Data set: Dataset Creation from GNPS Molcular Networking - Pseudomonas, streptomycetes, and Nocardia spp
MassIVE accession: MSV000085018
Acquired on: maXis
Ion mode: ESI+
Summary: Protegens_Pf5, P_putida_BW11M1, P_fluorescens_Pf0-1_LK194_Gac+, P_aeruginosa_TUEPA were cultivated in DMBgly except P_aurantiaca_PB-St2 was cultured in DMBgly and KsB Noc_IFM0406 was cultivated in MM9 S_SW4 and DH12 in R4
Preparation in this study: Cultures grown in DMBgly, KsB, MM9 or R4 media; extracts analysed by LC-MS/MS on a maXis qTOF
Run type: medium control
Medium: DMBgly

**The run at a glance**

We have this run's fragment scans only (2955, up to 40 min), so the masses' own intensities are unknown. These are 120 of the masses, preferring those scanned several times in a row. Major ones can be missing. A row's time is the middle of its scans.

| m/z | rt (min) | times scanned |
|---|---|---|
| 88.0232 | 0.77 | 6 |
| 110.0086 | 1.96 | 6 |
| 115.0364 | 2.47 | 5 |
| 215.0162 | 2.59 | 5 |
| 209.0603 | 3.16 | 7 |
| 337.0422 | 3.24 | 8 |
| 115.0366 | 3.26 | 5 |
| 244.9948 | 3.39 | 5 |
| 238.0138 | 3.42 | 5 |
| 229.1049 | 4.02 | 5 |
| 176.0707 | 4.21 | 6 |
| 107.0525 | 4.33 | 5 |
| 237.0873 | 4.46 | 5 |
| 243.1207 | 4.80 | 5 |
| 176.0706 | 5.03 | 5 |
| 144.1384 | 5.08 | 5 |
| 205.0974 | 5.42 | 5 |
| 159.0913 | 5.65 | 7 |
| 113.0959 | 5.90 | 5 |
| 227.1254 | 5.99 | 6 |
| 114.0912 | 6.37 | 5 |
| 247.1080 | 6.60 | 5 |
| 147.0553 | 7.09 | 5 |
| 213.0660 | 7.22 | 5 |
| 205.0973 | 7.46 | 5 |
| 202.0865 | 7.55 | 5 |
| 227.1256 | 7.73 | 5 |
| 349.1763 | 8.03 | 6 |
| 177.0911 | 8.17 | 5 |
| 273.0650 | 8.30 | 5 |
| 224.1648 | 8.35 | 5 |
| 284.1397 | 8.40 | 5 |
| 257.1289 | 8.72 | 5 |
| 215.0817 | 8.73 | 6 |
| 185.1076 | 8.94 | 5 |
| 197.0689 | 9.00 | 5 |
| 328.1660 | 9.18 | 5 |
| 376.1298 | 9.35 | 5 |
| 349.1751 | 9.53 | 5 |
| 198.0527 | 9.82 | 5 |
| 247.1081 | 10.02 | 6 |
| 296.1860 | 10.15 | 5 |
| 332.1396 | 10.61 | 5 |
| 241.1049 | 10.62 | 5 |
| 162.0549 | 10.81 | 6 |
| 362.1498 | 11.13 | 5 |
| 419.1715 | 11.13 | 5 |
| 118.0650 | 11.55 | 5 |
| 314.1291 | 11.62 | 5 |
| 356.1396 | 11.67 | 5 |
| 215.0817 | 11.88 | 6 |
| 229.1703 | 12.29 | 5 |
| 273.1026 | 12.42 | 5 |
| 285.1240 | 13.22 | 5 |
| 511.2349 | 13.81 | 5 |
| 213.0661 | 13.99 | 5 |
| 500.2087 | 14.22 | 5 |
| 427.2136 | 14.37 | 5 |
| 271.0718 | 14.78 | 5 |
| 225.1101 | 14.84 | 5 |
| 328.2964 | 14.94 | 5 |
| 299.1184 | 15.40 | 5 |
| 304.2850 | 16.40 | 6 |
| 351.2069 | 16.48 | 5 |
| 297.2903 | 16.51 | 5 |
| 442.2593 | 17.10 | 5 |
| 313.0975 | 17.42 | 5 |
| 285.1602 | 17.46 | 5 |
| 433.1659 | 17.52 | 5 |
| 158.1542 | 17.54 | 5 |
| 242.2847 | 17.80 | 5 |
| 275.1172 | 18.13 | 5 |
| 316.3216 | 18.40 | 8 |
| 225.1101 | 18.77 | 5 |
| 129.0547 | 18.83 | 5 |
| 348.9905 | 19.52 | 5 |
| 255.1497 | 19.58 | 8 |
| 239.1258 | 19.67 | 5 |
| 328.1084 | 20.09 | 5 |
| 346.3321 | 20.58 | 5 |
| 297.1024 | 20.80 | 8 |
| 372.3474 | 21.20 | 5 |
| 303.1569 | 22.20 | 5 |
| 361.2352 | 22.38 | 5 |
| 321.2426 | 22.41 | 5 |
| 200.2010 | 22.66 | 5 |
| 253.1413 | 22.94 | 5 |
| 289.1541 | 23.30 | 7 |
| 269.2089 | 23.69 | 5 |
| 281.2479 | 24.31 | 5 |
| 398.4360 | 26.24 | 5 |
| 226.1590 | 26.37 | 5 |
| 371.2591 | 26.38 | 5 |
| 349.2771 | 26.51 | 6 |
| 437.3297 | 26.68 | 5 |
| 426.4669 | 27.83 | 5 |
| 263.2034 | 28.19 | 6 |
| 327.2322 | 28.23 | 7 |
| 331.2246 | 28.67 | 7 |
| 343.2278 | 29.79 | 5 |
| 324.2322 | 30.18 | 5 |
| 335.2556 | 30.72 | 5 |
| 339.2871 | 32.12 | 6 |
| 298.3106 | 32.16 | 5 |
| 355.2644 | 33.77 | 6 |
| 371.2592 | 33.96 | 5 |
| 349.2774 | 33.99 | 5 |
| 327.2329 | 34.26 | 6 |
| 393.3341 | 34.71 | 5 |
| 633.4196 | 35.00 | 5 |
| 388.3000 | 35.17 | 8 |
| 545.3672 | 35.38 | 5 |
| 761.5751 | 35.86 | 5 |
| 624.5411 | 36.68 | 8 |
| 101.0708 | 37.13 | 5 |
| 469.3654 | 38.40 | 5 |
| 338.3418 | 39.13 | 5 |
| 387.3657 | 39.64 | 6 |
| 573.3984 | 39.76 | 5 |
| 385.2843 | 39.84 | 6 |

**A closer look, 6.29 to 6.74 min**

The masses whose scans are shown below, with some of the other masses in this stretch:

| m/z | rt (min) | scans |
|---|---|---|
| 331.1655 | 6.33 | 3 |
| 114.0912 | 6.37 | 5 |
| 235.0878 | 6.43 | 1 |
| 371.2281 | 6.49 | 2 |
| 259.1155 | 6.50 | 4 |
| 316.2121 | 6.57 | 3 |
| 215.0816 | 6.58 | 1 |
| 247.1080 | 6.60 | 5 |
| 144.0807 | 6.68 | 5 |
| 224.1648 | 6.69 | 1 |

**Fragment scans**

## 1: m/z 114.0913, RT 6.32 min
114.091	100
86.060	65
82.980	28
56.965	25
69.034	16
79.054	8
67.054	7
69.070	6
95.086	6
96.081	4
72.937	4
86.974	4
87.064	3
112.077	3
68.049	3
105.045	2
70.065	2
Likely formula C6H11NO ([M+H]+, ion C6H12NO+). Estimated probability 0.94.
Annotated peaks:
114.091: C6H12NO+ (precursor)
96.081: C6H10N+ loss of H2O
86.060: C4H8NO+ loss of C2H4
79.054: C6H7+ loss of H2O + NH3
69.070: C5H9+ loss of CH3NO
69.034: C4H5O+ loss of C2H7N
68.049: C4H6N+ loss of C2H6O
67.054: C5H7+ loss of CH5NO
Structure candidates for C6H11NO [M+H]+, most likely first:
1-Ethyl-2-pyrrolidinone, CCN1CCCC1=O, p=24%
something else, p=76%

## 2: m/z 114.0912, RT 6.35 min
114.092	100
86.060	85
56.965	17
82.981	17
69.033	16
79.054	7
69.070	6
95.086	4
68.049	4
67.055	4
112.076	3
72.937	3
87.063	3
Likely formula C6H11NO ([M+H]+, ion C6H12NO+). Estimated probability 0.95.
Annotated peaks:
114.092: C6H12NO+ (precursor)
86.060: C4H8NO+ loss of C2H4
79.054: C6H7+ loss of H2O + NH3
69.070: C5H9+ loss of CH3NO
69.033: C4H5O+ loss of C2H7N
68.049: C4H6N+ loss of C2H6O
67.055: C5H7+ loss of CH5NO
Structure candidates for C6H11NO [M+H]+, most likely first:
1-Ethyl-2-pyrrolidinone, CCN1CCCC1=O, p=24%
something else, p=76%

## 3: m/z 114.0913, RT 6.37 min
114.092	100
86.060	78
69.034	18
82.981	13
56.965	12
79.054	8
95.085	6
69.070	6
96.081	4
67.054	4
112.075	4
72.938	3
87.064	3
Likely formula C6H11NO ([M+H]+, ion C6H12NO+). Estimated probability 0.95.
Annotated peaks:
114.092: C6H12NO+ (precursor)
96.081: C6H10N+ loss of H2O
86.060: C4H8NO+ loss of C2H4
79.054: C6H7+ loss of H2O + NH3
69.070: C5H9+ loss of CH3NO
69.034: C4H5O+ loss of C2H7N
67.054: C5H7+ loss of CH5NO
Structure candidates for C6H11NO [M+H]+, most likely first:
1-Ethyl-2-pyrrolidinone, CCN1CCCC1=O, p=24%
something else, p=76%

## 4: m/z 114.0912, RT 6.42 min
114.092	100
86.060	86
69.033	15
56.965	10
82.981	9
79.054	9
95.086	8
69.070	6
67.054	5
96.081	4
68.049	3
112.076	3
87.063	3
Likely formula C6H11NO ([M+H]+, ion C6H12NO+). Estimated probability 0.95.
Annotated peaks:
114.092: C6H12NO+ (precursor)
96.081: C6H10N+ loss of H2O
86.060: C4H8NO+ loss of C2H4
79.054: C6H7+ loss of H2O + NH3
69.070: C5H9+ loss of CH3NO
69.033: C4H5O+ loss of C2H7N
68.049: C4H6N+ loss of C2H6O
67.054: C5H7+ loss of CH5NO
Structure candidates for C6H11NO [M+H]+, most likely first:
1-Ethyl-2-pyrrolidinone, CCN1CCCC1=O, p=24%
something else, p=76%

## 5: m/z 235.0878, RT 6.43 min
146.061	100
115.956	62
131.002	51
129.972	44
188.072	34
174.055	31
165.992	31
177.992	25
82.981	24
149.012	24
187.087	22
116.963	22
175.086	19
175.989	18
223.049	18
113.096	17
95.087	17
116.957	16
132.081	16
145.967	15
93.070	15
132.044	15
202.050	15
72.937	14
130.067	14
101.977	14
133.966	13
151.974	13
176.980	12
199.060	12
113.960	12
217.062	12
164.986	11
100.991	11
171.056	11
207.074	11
Fragments with one fitting formula: 93.070 C7H9+.

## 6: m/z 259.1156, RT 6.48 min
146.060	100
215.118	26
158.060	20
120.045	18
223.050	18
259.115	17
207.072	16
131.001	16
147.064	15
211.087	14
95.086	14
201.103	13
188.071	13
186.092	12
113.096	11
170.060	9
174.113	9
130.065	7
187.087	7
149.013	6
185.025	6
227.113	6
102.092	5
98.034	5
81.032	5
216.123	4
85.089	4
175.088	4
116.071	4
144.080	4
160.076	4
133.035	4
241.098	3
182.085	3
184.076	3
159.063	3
Fragments with one fitting formula: 130.065 C9H8N+, 113.096 C7H13O+, 95.086 C7H11+.

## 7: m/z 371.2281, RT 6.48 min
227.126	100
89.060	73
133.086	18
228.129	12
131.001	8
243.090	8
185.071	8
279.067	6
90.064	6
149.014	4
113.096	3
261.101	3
Fragments with one fitting formula: 133.086 C6H13O3+, 89.060 C4H9O2+. Possible markers: 133.086 (polyethylene glycol unit), 89.060 (polyethylene glycol unit).

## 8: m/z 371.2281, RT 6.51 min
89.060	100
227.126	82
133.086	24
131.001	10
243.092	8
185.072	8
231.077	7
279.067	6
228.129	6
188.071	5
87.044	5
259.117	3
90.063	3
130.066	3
Fragments with one fitting formula: 133.086 C6H13O3+, 89.060 C4H9O2+. Possible markers: 133.086 (polyethylene glycol unit), 89.060 (polyethylene glycol unit).

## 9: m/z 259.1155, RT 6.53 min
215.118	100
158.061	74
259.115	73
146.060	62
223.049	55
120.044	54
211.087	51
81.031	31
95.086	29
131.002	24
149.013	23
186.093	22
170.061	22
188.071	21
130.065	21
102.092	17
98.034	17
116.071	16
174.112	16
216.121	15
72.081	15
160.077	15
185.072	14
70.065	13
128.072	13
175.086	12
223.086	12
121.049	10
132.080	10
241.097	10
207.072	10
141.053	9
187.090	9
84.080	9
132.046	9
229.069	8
Fragments with one fitting formula: 130.065 C9H8N+, 128.072 C6H10NO2+, 116.071 C5H10NO2+, 102.092 C5H12NO+, 95.086 C7H11+, 84.080 C5H10N+, 72.081 C4H10N+, 70.065 C4H8N+. Possible markers: 130.065 (indole methylene).

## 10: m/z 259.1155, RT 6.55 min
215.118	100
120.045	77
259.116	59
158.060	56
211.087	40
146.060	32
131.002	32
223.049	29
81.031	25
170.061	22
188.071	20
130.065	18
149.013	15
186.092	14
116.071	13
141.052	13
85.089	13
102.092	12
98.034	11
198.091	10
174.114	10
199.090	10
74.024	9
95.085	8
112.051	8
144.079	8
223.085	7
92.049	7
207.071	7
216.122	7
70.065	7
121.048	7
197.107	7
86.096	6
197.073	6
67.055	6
Fragments with one fitting formula: 130.065 C9H8N+, 116.071 C5H10NO2+, 112.051 C4H6N3O+, 102.092 C5H12NO+, 92.049 C6H6N+, 74.024 C2H4NO2+, 70.065 C4H8N+, 67.055 C5H7+. Possible markers: 130.065 (indole methylene).

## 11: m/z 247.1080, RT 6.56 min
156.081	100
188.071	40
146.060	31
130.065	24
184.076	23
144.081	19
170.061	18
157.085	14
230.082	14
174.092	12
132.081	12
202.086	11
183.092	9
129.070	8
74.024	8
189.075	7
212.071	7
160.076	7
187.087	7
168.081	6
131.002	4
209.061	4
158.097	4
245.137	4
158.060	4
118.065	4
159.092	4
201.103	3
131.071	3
Likely formula C13H14N2O3 ([M+H]+, ion C13H15N2O3+). Estimated probability 0.92.
Annotated peaks:
230.082: C13H12NO3+ loss of NH3
212.071: C13H10NO2+ loss of H2O + NH3
202.086: C12H12NO2+ loss of CH3NO
188.071: C11H10NO2+ loss of C2H5NO
187.087: C11H11N2O+ loss of C2H4O2
184.076: C12H10NO+ loss of CH5NO2
183.092: C12H11N2+ loss of CH2O2 + H2O
174.092: C11H12NO+ loss of C2H3NO2
170.061: C11H8NO+ loss of C2H7NO2
168.081: C12H10N+ loss of CH5NO3
160.076: C10H10NO+ loss of C3H5NO2
158.097: C11H12N+ loss of C2H3NO3
156.081: C11H10N+ loss of C2H5NO3
146.060: C9H8NO+
144.081: C10H10N+
132.081: C9H10N+
130.065: C9H8N+
129.070: C10H9+
74.024: C2H4NO2+
Structure candidates for C13H14N2O3 [M+H]+, most likely first:
O=C(O)C1Cc2c([nH]c3ccccc23)C(CO)N1, p=43%
2-amino-5-(1H-indol-3-yl)-4-oxopentanoic acid, NC(CC(=O)Cc1c[nH]c2ccccc12)C(=O)O, p=4%
something else, p=53%

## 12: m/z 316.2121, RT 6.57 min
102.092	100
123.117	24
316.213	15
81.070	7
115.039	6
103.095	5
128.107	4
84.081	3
Likely formula C16H29NO5 ([M+H]+, ion C16H30NO5+). Estimated probability 0.91. Class: Fatty Acyls.
Annotated peaks:
316.213: C16H30NO5+ (precursor)
123.117: C9H15+
115.039: C5H7O3+
102.092: C5H12NO+
81.070: C6H9+
Structure candidates for C16H29NO5 [M+H]+, most likely first:
COC(=O)CCC(=O)OCCN1C(C)(C)CC(O)CC1(C)C, p=11%
CC1(C)CC(OC(=O)CCCC(=O)O)CC(C)(C)N1CCO (in silico), p=3%
COC(=O)CCC(=O)OC1CC(C)(C)N(CCO)C(C)(C)C1 (in silico), p=3%
something else, p=83%

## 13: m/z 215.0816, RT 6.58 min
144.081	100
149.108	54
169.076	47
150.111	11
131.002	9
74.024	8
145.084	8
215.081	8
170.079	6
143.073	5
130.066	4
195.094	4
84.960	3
Likely formula C12H10N2O2 ([M+H]+, ion C12H11N2O2+). Estimated probability 0.77.
Annotated peaks:
215.081: C12H11N2O2+ (precursor)
169.076: C11H9N2+ loss of CH2O2
144.081: C10H10N+ loss of C2HNO2
74.024: C2H4NO2+
Structure candidates for C12H10N2O2 [M+H]+, most likely first:
4,9-dihydro-3H-pyrido[3,4-b]indole-3-carboxylic acid, O=C(O)C1Cc2c([nH]c3ccccc23)C=N1, p=43%
O=C(O)C1=C2N=c3ccccc3=C2CCN1 (in silico), p=7%
something else, p=50%

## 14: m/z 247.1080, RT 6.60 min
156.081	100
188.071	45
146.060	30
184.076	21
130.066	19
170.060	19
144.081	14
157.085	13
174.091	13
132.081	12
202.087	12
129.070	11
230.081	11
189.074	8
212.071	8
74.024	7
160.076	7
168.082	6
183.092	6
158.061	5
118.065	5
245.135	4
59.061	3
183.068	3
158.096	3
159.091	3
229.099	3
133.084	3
Likely formula C13H14N2O3 ([M+H]+, ion C13H15N2O3+). Estimated probability 0.93.
Annotated peaks:
230.081: C13H12NO3+ loss of NH3
212.071: C13H10NO2+ loss of H2O + NH3
202.087: C12H12NO2+ loss of CH3NO
188.071: C11H10NO2+ loss of C2H5NO
184.076: C12H10NO+ loss of CH5NO2
183.092: C12H11N2+ loss of CH2O2 + H2O
174.091: C11H12NO+ loss of C2H3NO2
170.060: C11H8NO+ loss of C2H7NO2
168.082: C12H10N+ loss of CH5NO3
160.076: C10H10NO+ loss of C3H5NO2
158.061: C10H8NO+ loss of C3H7NO2
156.081: C11H10N+ loss of C2H5NO3
146.060: C9H8NO+
144.081: C10H10N+
132.081: C9H10N+
130.066: C9H8N+
129.070: C10H9+
118.065: C8H8N+
74.024: C2H4NO2+
Structure candidates for C13H14N2O3 [M+H]+, most likely first:
O=C(O)C1Cc2c([nH]c3ccccc23)C(CO)N1, p=43%
2-amino-5-(1H-indol-3-yl)-4-oxopentanoic acid, NC(CC(=O)Cc1c[nH]c2ccccc12)C(=O)O, p=4%
something else, p=53%

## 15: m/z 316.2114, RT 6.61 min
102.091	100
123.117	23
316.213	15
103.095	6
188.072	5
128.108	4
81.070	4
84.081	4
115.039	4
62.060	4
Likely formula C16H29NO5 ([M+H]+, ion C16H30NO5+). Estimated probability 0.90. Class: Fatty Acyls.
Annotated peaks:
316.213: C16H30NO5+ (precursor)
128.108: C7H14NO+
123.117: C9H15+
102.091: C5H12NO+
81.070: C6H9+
Structure candidates for C16H29NO5 [M+H]+, most likely first:
COC(=O)CCC(=O)OCCN1C(C)(C)CC(O)CC1(C)C, p=11%
CC1(C)CC(OC(=O)CCCC(=O)O)CC(C)(C)N1CCO (in silico), p=3%
COC(=O)CCC(=O)OC1CC(C)(C)N(CCO)C(C)(C)C1 (in silico), p=3%
something else, p=83%

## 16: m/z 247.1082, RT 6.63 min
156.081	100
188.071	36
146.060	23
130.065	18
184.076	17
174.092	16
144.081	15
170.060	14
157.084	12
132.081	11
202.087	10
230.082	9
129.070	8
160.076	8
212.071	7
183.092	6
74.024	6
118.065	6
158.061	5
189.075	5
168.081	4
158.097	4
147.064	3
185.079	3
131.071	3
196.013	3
Likely formula C13H14N2O3 ([M+H]+, ion C13H15N2O3+). Estimated probability 0.92.
Annotated peaks:
230.082: C13H12NO3+ loss of NH3
212.071: C13H10NO2+ loss of H2O + NH3
202.087: C12H12NO2+ loss of CH3NO
188.071: C11H10NO2+ loss of C2H5NO
184.076: C12H10NO+ loss of CH5NO2
183.092: C12H11N2+ loss of CH2O2 + H2O
174.092: C11H12NO+ loss of C2H3NO2
170.060: C11H8NO+ loss of C2H7NO2
160.076: C10H10NO+ loss of C3H5NO2
158.061: C10H8NO+ loss of C3H7NO2
156.081: C11H10N+ loss of C2H5NO3
146.060: C9H8NO+
144.081: C10H10N+
132.081: C9H10N+
130.065: C9H8N+
129.070: C10H9+
118.065: C8H8N+
74.024: C2H4NO2+
Structure candidates for C13H14N2O3 [M+H]+, most likely first:
O=C(O)C1Cc2c([nH]c3ccccc23)C(CO)N1, p=43%
2-amino-5-(1H-indol-3-yl)-4-oxopentanoic acid, NC(CC(=O)Cc1c[nH]c2ccccc12)C(=O)O, p=4%
something else, p=53%

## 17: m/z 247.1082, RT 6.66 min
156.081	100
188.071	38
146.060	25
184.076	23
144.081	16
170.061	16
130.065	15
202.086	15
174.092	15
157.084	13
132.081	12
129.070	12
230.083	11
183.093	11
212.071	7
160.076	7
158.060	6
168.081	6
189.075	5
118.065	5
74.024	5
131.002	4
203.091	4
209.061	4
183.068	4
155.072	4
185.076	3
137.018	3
Likely formula C13H14N2O3 ([M+H]+, ion C13H15N2O3+). Estimated probability 0.92.
Annotated peaks:
212.071: C13H10NO2+ loss of H2O + NH3
202.086: C12H12NO2+ loss of CH3NO
188.071: C11H10NO2+ loss of C2H5NO
184.076: C12H10NO+ loss of CH5NO2
183.093: C12H11N2+ loss of CH2O2 + H2O
174.092: C11H12NO+ loss of C2H3NO2
170.061: C11H8NO+ loss of C2H7NO2
168.081: C12H10N+ loss of CH5NO3
160.076: C10H10NO+ loss of C3H5NO2
158.060: C10H8NO+ loss of C3H7NO2
156.081: C11H10N+ loss of C2H5NO3
146.060: C9H8NO+
144.081: C10H10N+
132.081: C9H10N+
130.065: C9H8N+
129.070: C10H9+
118.065: C8H8N+
74.024: C2H4NO2+
Structure candidates for C13H14N2O3 [M+H]+, most likely first:
O=C(O)C1Cc2c([nH]c3ccccc23)C(CO)N1, p=43%
2-amino-5-(1H-indol-3-yl)-4-oxopentanoic acid, NC(CC(=O)Cc1c[nH]c2ccccc12)C(=O)O, p=4%
something else, p=53%

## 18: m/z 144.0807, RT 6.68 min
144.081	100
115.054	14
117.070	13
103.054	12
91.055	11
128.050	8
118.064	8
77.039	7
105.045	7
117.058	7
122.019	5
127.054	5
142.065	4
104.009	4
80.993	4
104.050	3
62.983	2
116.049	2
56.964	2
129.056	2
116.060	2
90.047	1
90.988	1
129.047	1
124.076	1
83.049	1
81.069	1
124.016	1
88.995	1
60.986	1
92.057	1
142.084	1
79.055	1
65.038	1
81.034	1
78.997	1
Ion formula C10H10N+; adduct and structure open. Estimated probability 1.00. Class: Indoles and derivatives.
Annotated peaks:
144.081: C10H10N+ (precursor)
128.050: C9H6N+ loss of CH4
127.054: C10H7+ loss of NH3
118.064: C8H8N+ loss of C2H2
117.070: C9H9+ loss of HCN
117.058: C8H7N+•
116.049: C8H6N+ loss of C2H4
115.054: C9H7+ loss of CH3N
104.050: C7H6N+ loss of C3H4
103.054: C8H7+ loss of C2H3N
91.055: C7H7+ loss of C3H3N
90.047: C7H6+•
79.055: C6H7+ loss of C4H3N
77.039: C6H5+ loss of C4H5N
65.038: C5H5+ loss of C5H5N

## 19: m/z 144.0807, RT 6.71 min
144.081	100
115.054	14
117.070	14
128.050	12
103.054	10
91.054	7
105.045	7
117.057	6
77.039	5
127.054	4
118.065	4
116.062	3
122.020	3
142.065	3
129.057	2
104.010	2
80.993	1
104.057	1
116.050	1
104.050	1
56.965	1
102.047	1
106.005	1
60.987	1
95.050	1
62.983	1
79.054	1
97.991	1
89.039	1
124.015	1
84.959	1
Ion formula C10H10N+; adduct and structure open. Estimated probability 0.98. Class: Indoles and derivatives.
Annotated peaks:
144.081: C10H10N+ (precursor)
129.057: C9H7N+•
128.050: C9H6N+ loss of CH4
127.054: C10H7+ loss of NH3
118.065: C8H8N+ loss of C2H2
117.070: C9H9+ loss of HCN
117.057: C8H7N+•
116.062: C9H8+•
116.050: C8H6N+ loss of C2H4
115.054: C9H7+ loss of CH3N
104.050: C7H6N+ loss of C3H4
103.054: C8H7+ loss of C2H3N
91.054: C7H7+ loss of C3H3N
89.039: C7H5+ loss of C3H5N
79.054: C6H7+ loss of C4H3N
77.039: C6H5+ loss of C4H5N

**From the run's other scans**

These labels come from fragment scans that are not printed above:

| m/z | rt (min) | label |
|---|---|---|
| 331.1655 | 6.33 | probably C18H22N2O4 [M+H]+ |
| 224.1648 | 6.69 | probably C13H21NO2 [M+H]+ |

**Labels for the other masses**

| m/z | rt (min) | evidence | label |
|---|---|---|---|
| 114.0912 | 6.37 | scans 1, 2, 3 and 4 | probably C6H11NO [M+H]+ |
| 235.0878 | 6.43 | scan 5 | unknown |
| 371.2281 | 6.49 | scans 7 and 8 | unknown |
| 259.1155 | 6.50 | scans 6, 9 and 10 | unknown |
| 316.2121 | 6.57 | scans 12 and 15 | probably C16H29NO5 [M+H]+ |
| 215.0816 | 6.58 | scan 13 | probably C12H10N2O2 [M+H]+ |
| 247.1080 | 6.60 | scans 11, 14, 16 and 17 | probably C13H14N2O3 [M+H]+ |
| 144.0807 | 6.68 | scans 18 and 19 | C10H10N+ |